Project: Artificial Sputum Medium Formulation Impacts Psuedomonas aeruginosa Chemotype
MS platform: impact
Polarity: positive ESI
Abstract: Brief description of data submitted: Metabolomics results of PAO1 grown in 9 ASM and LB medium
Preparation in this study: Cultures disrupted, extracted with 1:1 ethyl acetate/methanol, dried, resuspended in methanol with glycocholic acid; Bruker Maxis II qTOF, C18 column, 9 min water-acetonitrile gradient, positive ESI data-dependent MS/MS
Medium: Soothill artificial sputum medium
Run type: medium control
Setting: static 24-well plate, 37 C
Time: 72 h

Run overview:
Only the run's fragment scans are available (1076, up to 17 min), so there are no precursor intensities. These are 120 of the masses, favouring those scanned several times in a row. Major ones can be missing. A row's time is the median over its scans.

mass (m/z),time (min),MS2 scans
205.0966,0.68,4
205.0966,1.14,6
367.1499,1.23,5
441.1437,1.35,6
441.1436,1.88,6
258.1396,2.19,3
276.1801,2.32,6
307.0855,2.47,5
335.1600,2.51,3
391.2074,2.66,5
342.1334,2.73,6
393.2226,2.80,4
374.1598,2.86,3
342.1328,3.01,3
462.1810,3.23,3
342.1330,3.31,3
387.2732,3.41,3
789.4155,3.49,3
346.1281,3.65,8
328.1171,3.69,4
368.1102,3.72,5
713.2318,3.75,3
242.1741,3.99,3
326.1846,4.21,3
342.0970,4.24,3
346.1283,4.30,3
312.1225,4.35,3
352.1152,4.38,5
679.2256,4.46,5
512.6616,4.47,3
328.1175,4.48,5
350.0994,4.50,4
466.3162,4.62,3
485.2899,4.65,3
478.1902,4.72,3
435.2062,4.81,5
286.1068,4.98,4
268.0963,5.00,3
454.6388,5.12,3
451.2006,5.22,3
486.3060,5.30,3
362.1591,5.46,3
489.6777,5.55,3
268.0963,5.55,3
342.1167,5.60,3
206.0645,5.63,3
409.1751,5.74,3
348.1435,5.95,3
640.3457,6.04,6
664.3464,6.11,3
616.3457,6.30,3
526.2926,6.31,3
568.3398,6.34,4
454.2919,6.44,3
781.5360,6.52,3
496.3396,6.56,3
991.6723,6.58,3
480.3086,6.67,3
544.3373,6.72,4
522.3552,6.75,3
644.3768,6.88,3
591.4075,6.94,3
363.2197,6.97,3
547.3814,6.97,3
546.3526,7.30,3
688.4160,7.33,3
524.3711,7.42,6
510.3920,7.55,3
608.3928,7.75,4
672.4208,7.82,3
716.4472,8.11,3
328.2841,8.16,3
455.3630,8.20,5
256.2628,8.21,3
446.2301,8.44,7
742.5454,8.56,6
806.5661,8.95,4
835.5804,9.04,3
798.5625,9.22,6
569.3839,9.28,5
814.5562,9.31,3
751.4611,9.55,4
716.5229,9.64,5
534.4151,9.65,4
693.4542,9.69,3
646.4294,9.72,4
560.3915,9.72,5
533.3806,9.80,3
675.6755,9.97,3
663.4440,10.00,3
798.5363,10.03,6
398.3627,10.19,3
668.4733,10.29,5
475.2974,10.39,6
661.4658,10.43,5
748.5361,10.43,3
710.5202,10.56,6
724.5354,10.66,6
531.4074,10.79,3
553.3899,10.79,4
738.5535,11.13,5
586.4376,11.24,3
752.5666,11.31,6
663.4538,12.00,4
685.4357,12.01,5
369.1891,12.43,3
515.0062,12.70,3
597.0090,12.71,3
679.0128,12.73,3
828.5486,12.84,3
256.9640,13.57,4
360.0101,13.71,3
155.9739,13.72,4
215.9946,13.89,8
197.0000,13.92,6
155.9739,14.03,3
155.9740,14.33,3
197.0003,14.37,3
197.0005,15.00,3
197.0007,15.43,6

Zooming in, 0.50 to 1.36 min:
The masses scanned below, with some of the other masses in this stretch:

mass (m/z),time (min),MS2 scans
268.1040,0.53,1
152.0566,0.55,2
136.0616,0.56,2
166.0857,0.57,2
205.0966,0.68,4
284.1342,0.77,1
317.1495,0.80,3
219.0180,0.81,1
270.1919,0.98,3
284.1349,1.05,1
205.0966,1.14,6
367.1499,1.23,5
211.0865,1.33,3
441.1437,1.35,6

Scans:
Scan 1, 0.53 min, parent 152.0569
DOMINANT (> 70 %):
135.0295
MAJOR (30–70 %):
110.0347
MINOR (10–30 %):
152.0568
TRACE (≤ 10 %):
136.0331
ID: Composition C5H6N5O+; not identified further. Estimated probability 1.00. Class: Imidazopyrimidines.
Assigned peaks: 152.0568 = C5H6N5O+ (precursor); 135.0295 = C5H3N4O+ (loss of NH3); 110.0347 = C4H4N3O+ (loss of CH2N2)

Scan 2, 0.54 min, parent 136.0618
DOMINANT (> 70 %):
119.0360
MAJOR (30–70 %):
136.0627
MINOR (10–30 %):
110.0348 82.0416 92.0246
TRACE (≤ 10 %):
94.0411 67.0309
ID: Level 2: Adenine | C5H5N5 | [M+H]+ | Nc1ncnc2[nH]cnc12.
Assigned peaks: 136.0627 = C5H6N5+ (precursor); 119.0360 = C5H3N4+ (loss of NH3); 92.0246 = C4H2N3+ (loss of CH4N2)

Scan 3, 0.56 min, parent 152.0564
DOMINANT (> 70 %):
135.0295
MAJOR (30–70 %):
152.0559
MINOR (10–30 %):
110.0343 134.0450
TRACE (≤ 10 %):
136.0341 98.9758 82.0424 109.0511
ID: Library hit: guanine; C5H5N5O; [M+H]+; Nc1nc(=O)c2[nH]cnc2[nH]1. The spectrum does not separate it from Isoguanine (Nc1nc(=O)[nH]c2nc[nH]c12).
Assigned peaks: 152.0559 = C5H6N5O+ (precursor); 135.0295 = C5H3N4O+ (loss of NH3); 134.0450 = C5H4N5+ (loss of H2O); 110.0343 = C4H4N3O+ (loss of CH2N2); 109.0511 = C4H5N4+ (loss of HNCO)

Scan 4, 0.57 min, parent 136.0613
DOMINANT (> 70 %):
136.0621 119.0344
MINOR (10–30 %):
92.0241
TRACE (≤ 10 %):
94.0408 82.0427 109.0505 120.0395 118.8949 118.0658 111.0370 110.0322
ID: [M+H]+, C5H5N5, Nc1ncnc2[nH]cnc12, Adenine [level 2].
Assigned peaks: 136.0621 = C5H6N5+ (precursor); 119.0344 = C5H3N4+ (loss of NH3); 109.0505 = C4H5N4+ (loss of HCN); 94.0408 = C4H4N3+ (loss of CH2N2); 92.0241 = C4H2N3+ (loss of CH4N2)

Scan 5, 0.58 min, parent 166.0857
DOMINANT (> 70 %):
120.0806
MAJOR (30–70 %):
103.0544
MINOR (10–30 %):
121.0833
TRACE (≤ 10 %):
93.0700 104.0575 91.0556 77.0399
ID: Putatively Phenylalanine (C9H11NO2, [M+H]+): NC(Cc1ccccc1)C(=O)O.
Assigned peaks: 120.0806 = C8H10N+ phenylalanine immonium; 103.0544 = C8H7+ (loss of CH5NO2); 93.0700 = C7H9+ (*Cc1ccccc1)

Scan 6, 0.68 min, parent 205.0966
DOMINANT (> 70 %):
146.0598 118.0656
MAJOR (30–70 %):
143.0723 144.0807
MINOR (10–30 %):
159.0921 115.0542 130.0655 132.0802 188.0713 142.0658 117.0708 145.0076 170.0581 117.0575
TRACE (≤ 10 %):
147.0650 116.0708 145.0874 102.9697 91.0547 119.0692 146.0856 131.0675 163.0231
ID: C11H12N2O2, seen as [M+H]+. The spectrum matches Tryptophan, OC(=O)C(N)Cc1c[nH]c2ccccc12 (MSI level 2).
Assigned peaks: 188.0713 = C11H10NO2+ (loss of NH3); 159.0921 = C10H11N2+ tryptophan immonium; 146.0598 = C9H8NO+ (loss of C2H5NO); 144.0807 = C10H10N+ (loss of CH3NO2); 143.0723 = C10H9N+•; 142.0658 = C10H8N+ (loss of CH5NO2); 132.0802 = C9H10N+ (*Cc1c[nH]c2ccccc12); 130.0655 = C9H8N+ indolylmethyl (quinolinium); 118.0656 = C8H8N+ (*c1c[nH]c2ccccc12); 117.0708 = C9H9+ (loss of C2H4N2O2); 117.0575 = C8H7N+•; 115.0542 = C9H7+ (loss of C2H6N2O2); 91.0547 = C7H7+

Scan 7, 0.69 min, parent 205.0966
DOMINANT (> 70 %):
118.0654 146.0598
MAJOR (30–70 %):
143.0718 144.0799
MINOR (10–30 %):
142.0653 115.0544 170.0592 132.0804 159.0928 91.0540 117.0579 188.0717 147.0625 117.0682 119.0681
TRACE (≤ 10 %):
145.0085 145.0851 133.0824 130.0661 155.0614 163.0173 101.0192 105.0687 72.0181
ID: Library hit: Tryptophan; C11H12N2O2; [M+H]+; NC(Cc1c[nH]c2ccccc12)C(=O)O.
Assigned peaks: 170.0592 = C11H8NO+ (loss of H2O + NH3); 146.0598 = C9H8NO+ (loss of C2H5NO); 144.0799 = C10H10N+ (loss of CH3NO2); 143.0718 = C10H9N+•; 142.0653 = C10H8N+ (loss of CH5NO2); 132.0804 = C9H10N+ (*Cc1c[nH]c2ccccc12); 118.0654 = C8H8N+ (*c1c[nH]c2ccccc12); 117.0579 = C8H7N+•; 115.0544 = C9H7+ (loss of C2H6N2O2); 91.0540 = C7H7+

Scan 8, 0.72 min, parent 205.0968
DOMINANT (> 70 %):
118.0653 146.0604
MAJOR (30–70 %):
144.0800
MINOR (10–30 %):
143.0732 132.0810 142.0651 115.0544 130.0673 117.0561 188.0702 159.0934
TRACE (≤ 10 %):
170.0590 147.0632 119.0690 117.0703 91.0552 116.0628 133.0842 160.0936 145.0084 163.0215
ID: [M+H]+ of Tryptophan (C11H12N2O2); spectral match. NC(Cc1c[nH]c2ccccc12)C(=O)O.
Assigned peaks: 188.0702 = C11H10NO2+ (loss of NH3); 170.0590 = C11H8NO+ (loss of H2O + NH3); 146.0604 = C9H8NO+ (loss of C2H5NO); 144.0800 = C10H10N+ (loss of CH3NO2); 143.0732 = C10H9N+•; 142.0651 = C10H8N+ (loss of CH5NO2); 132.0810 = C9H10N+ (*Cc1c[nH]c2ccccc12); 118.0653 = C8H8N+ (*c1c[nH]c2ccccc12); 117.0703 = C9H9+ (loss of C2H4N2O2); 117.0561 = C8H7N+•; 115.0544 = C9H7+ (loss of C2H6N2O2); 91.0552 = C7H7+

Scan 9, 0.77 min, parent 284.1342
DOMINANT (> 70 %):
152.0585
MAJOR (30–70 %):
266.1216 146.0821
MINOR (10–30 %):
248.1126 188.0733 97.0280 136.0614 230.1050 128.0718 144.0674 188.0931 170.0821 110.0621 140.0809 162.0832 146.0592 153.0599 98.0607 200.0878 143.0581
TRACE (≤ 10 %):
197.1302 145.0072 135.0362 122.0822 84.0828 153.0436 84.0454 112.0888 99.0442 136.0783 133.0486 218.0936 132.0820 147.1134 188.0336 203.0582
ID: Tentative composition C10H22NO8+. This scan alone may not settle the call.

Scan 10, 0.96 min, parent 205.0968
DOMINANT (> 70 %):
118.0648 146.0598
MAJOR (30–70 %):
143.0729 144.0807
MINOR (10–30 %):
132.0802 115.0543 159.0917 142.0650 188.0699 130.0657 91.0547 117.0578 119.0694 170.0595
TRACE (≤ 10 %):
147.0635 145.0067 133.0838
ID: Putatively Tryptophan (C11H12N2O2, [M+H]+): NC(Cc1c[nH]c2ccccc12)C(=O)O A positional isomer or stereoisomer could give the same spectrum.
Assigned peaks: 188.0699 = C11H10NO2+ (loss of NH3); 170.0595 = C11H8NO+ (loss of H2O + NH3); 159.0917 = C10H11N2+ tryptophan immonium; 146.0598 = C9H8NO+ (loss of C2H5NO); 144.0807 = C10H10N+ (loss of CH3NO2); 143.0729 = C10H9N+•; 142.0650 = C10H8N+ (loss of CH5NO2); 132.0802 = C9H10N+ (*Cc1c[nH]c2ccccc12); 130.0657 = C9H8N+ indolylmethyl (quinolinium); 118.0648 = C8H8N+ (*c1c[nH]c2ccccc12); 117.0578 = C8H7N+•; 115.0543 = C9H7+ (loss of C2H6N2O2); 91.0547 = C7H7+

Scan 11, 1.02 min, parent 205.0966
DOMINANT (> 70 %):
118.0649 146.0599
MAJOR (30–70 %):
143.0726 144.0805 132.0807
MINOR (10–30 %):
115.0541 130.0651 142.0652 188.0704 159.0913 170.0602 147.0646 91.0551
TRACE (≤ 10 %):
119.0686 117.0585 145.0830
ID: [M+H]+ of Tryptophan (C11H12N2O2); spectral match. NC(Cc1c[nH]c2ccccc12)C(=O)O.
Assigned peaks: 188.0704 = C11H10NO2+ (loss of NH3); 170.0602 = C11H8NO+ (loss of H2O + NH3); 159.0913 = C10H11N2+ tryptophan immonium; 146.0599 = C9H8NO+ (loss of C2H5NO); 144.0805 = C10H10N+ (loss of CH3NO2); 143.0726 = C10H9N+•; 142.0652 = C10H8N+ (loss of CH5NO2); 132.0807 = C9H10N+ (*Cc1c[nH]c2ccccc12); 130.0651 = C9H8N+ indolylmethyl (quinolinium); 118.0649 = C8H8N+ (*c1c[nH]c2ccccc12); 115.0541 = C9H7+ (loss of C2H6N2O2); 91.0551 = C7H7+

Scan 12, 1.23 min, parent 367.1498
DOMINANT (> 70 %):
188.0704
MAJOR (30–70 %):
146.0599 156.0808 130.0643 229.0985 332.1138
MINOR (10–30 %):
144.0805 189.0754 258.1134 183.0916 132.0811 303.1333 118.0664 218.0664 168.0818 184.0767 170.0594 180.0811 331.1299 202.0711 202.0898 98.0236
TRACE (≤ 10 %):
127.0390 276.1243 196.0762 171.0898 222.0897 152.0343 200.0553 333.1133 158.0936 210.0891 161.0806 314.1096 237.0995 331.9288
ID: Formula C17H22N2O7, ion [M+H]+. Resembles 1-beta-D-Glucopyranosyl-L-tryptophan (C(=O)(O)C(N)Cc1cn(C2OC(CO)C(O)C(O)C2O)c2ccccc12) but not peak for peak; possibly an isomer.
Assigned peaks: 332.1138 = C17H18NO6+ (loss of H2O + NH3); 303.1333 = C16H19N2O4+ (loss of CH2O2 + H2O); 276.1243 = C15H18NO4+ (loss of C2H5NO3); 258.1134 = C15H16NO3+; 222.0897 = C15H12NO+; 218.0664 = C8H12NO6+; 196.0762 = C13H10NO+; 188.0704 = C11H10NO2+; 183.0916 = C12H11N2+; 180.0811 = C13H10N+; 170.0594 = C11H8NO+; 156.0808 = C11H10N+; 146.0599 = C9H8NO+; 144.0805 = C10H10N+; 132.0811 = C9H10N+; 130.0643 = C9H8N+

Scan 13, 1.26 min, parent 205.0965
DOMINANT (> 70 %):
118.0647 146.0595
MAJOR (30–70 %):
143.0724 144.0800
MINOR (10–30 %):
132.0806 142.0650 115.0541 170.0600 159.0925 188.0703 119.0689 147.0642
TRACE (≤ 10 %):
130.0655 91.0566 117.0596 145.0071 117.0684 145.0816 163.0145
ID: [M+H]+ of Tryptophan (C11H12N2O2); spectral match. NC(Cc1c[nH]c2ccccc12)C(=O)O.
Assigned peaks: 188.0703 = C11H10NO2+ (loss of NH3); 170.0600 = C11H8NO+ (loss of H2O + NH3); 159.0925 = C10H11N2+ tryptophan immonium; 146.0595 = C9H8NO+ (loss of C2H5NO); 144.0800 = C10H10N+ (loss of CH3NO2); 143.0724 = C10H9N+•; 142.0650 = C10H8N+ (loss of CH5NO2); 132.0806 = C9H10N+ (*Cc1c[nH]c2ccccc12); 130.0655 = C9H8N+ indolylmethyl (quinolinium); 118.0647 = C8H8N+ (*c1c[nH]c2ccccc12); 115.0541 = C9H7+ (loss of C2H6N2O2)

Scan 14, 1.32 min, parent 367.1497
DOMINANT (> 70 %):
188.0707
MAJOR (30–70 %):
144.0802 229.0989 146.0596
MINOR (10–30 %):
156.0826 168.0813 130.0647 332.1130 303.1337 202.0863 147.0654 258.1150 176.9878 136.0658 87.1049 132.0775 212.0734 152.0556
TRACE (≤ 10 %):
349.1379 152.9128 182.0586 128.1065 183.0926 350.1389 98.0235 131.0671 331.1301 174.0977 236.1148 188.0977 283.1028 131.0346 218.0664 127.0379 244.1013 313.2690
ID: Tentatively 1-beta-D-Glucopyranosyl-L-tryptophan, NC(Cc1cn(C2OC(CO)C(O)C(O)C2O)c2ccccc12)C(=O)O (C17H22N2O7, [M+H]+). Estimated probability 0.66.
Assigned peaks: 349.1379 = C17H21N2O6+ (loss of H2O); 332.1130 = C17H18NO6+ (loss of H2O + NH3); 331.1301 = C17H19N2O5+ (loss of 2 H2O); 303.1337 = C16H19N2O4+ (loss of CH2O2 + H2O); 218.0664 = C8H12NO6+; 202.0863 = C12H12NO2+; 188.0707 = C11H10NO2+; 183.0926 = C12H11N2+; 182.0586 = C12H8NO+; 168.0813 = C12H10N+; 152.0556 = C4H10NO5+; 146.0596 = C9H8NO+; 144.0802 = C10H10N+; 131.0346 = C5H7O4+; 130.0647 = C9H8N+; 128.1065 = C7H14NO+; 127.0379 = C6H7O3+; 98.0235 = C4H4NO2+
Possible structures for C17H22N2O7 [M+H]+ (probability): 1-beta-D-Glucopyranosyl-L-tryptophan, NC(Cc1cn(C2OC(CO)C(O)C(O)C2O)c2ccccc12)C(=O)O: 66%; Tryptophan 2-C-mannoside, NC(Cc1c(C2OC(CO)C(O)C(O)C2O)[nH]c2ccccc12)C(=O)O: 9%; none of these: 25%

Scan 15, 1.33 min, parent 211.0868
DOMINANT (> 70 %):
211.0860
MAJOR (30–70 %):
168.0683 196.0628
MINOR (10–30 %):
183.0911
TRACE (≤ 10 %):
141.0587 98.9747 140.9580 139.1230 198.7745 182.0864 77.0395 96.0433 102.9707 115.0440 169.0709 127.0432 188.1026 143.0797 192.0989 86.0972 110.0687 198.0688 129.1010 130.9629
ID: Ion C13H11N2O+, likely [M+H]+ of C13H10N2O; structure open. Estimated probability 0.89.
Assigned peaks: 211.0860 = C13H11N2O+ (precursor); 196.0628 = C12H8N2O+•; 183.0911 = C12H11N2+ (loss of CO); 168.0683 = C11H8N2+•; 96.0433 = C5H6NO+; 77.0395 = C6H5+
Possible structures (probability): Pyocyanin, C[n+]1c2ccccc2nc2c([O-])cccc21 as [M+H]+: 14%; C[n+]1c2ccccc2nc2cc(O)ccc21 as [M]+: 7%; 2-Methoxyphenazine, COc1ccc2nc3ccccc3nc2c1 as [M+H]+: 4%; none of these: 75%

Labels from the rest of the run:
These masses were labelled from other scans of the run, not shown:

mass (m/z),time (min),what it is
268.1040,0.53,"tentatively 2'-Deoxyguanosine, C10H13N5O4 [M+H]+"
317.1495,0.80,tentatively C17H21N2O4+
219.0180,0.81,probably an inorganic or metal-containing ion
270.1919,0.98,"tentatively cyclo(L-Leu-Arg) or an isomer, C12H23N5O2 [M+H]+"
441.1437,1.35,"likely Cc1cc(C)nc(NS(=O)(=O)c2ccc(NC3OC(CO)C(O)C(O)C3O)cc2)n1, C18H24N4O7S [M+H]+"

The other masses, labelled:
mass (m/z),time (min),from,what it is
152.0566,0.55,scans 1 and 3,"putatively guanine or an isomer, C5H5N5O [M+H]+"
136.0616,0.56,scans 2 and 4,"putatively Adenine, C5H5N5 [M+H]+"
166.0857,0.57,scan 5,"putatively Phenylalanine, C9H11NO2 [M+H]+"
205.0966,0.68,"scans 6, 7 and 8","putatively Tryptophan, C11H12N2O2 [M+H]+"
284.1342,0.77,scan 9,tentatively C10H22NO8+
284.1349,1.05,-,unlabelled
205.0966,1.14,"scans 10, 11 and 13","putatively Tryptophan, C11H12N2O2 [M+H]+"
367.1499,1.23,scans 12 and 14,"tentatively 1-beta-D-Glucopyranosyl-L-tryptophan or an isomer, C17H22N2O7 [M+H]+"
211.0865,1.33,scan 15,probably C13H10N2O [M+H]+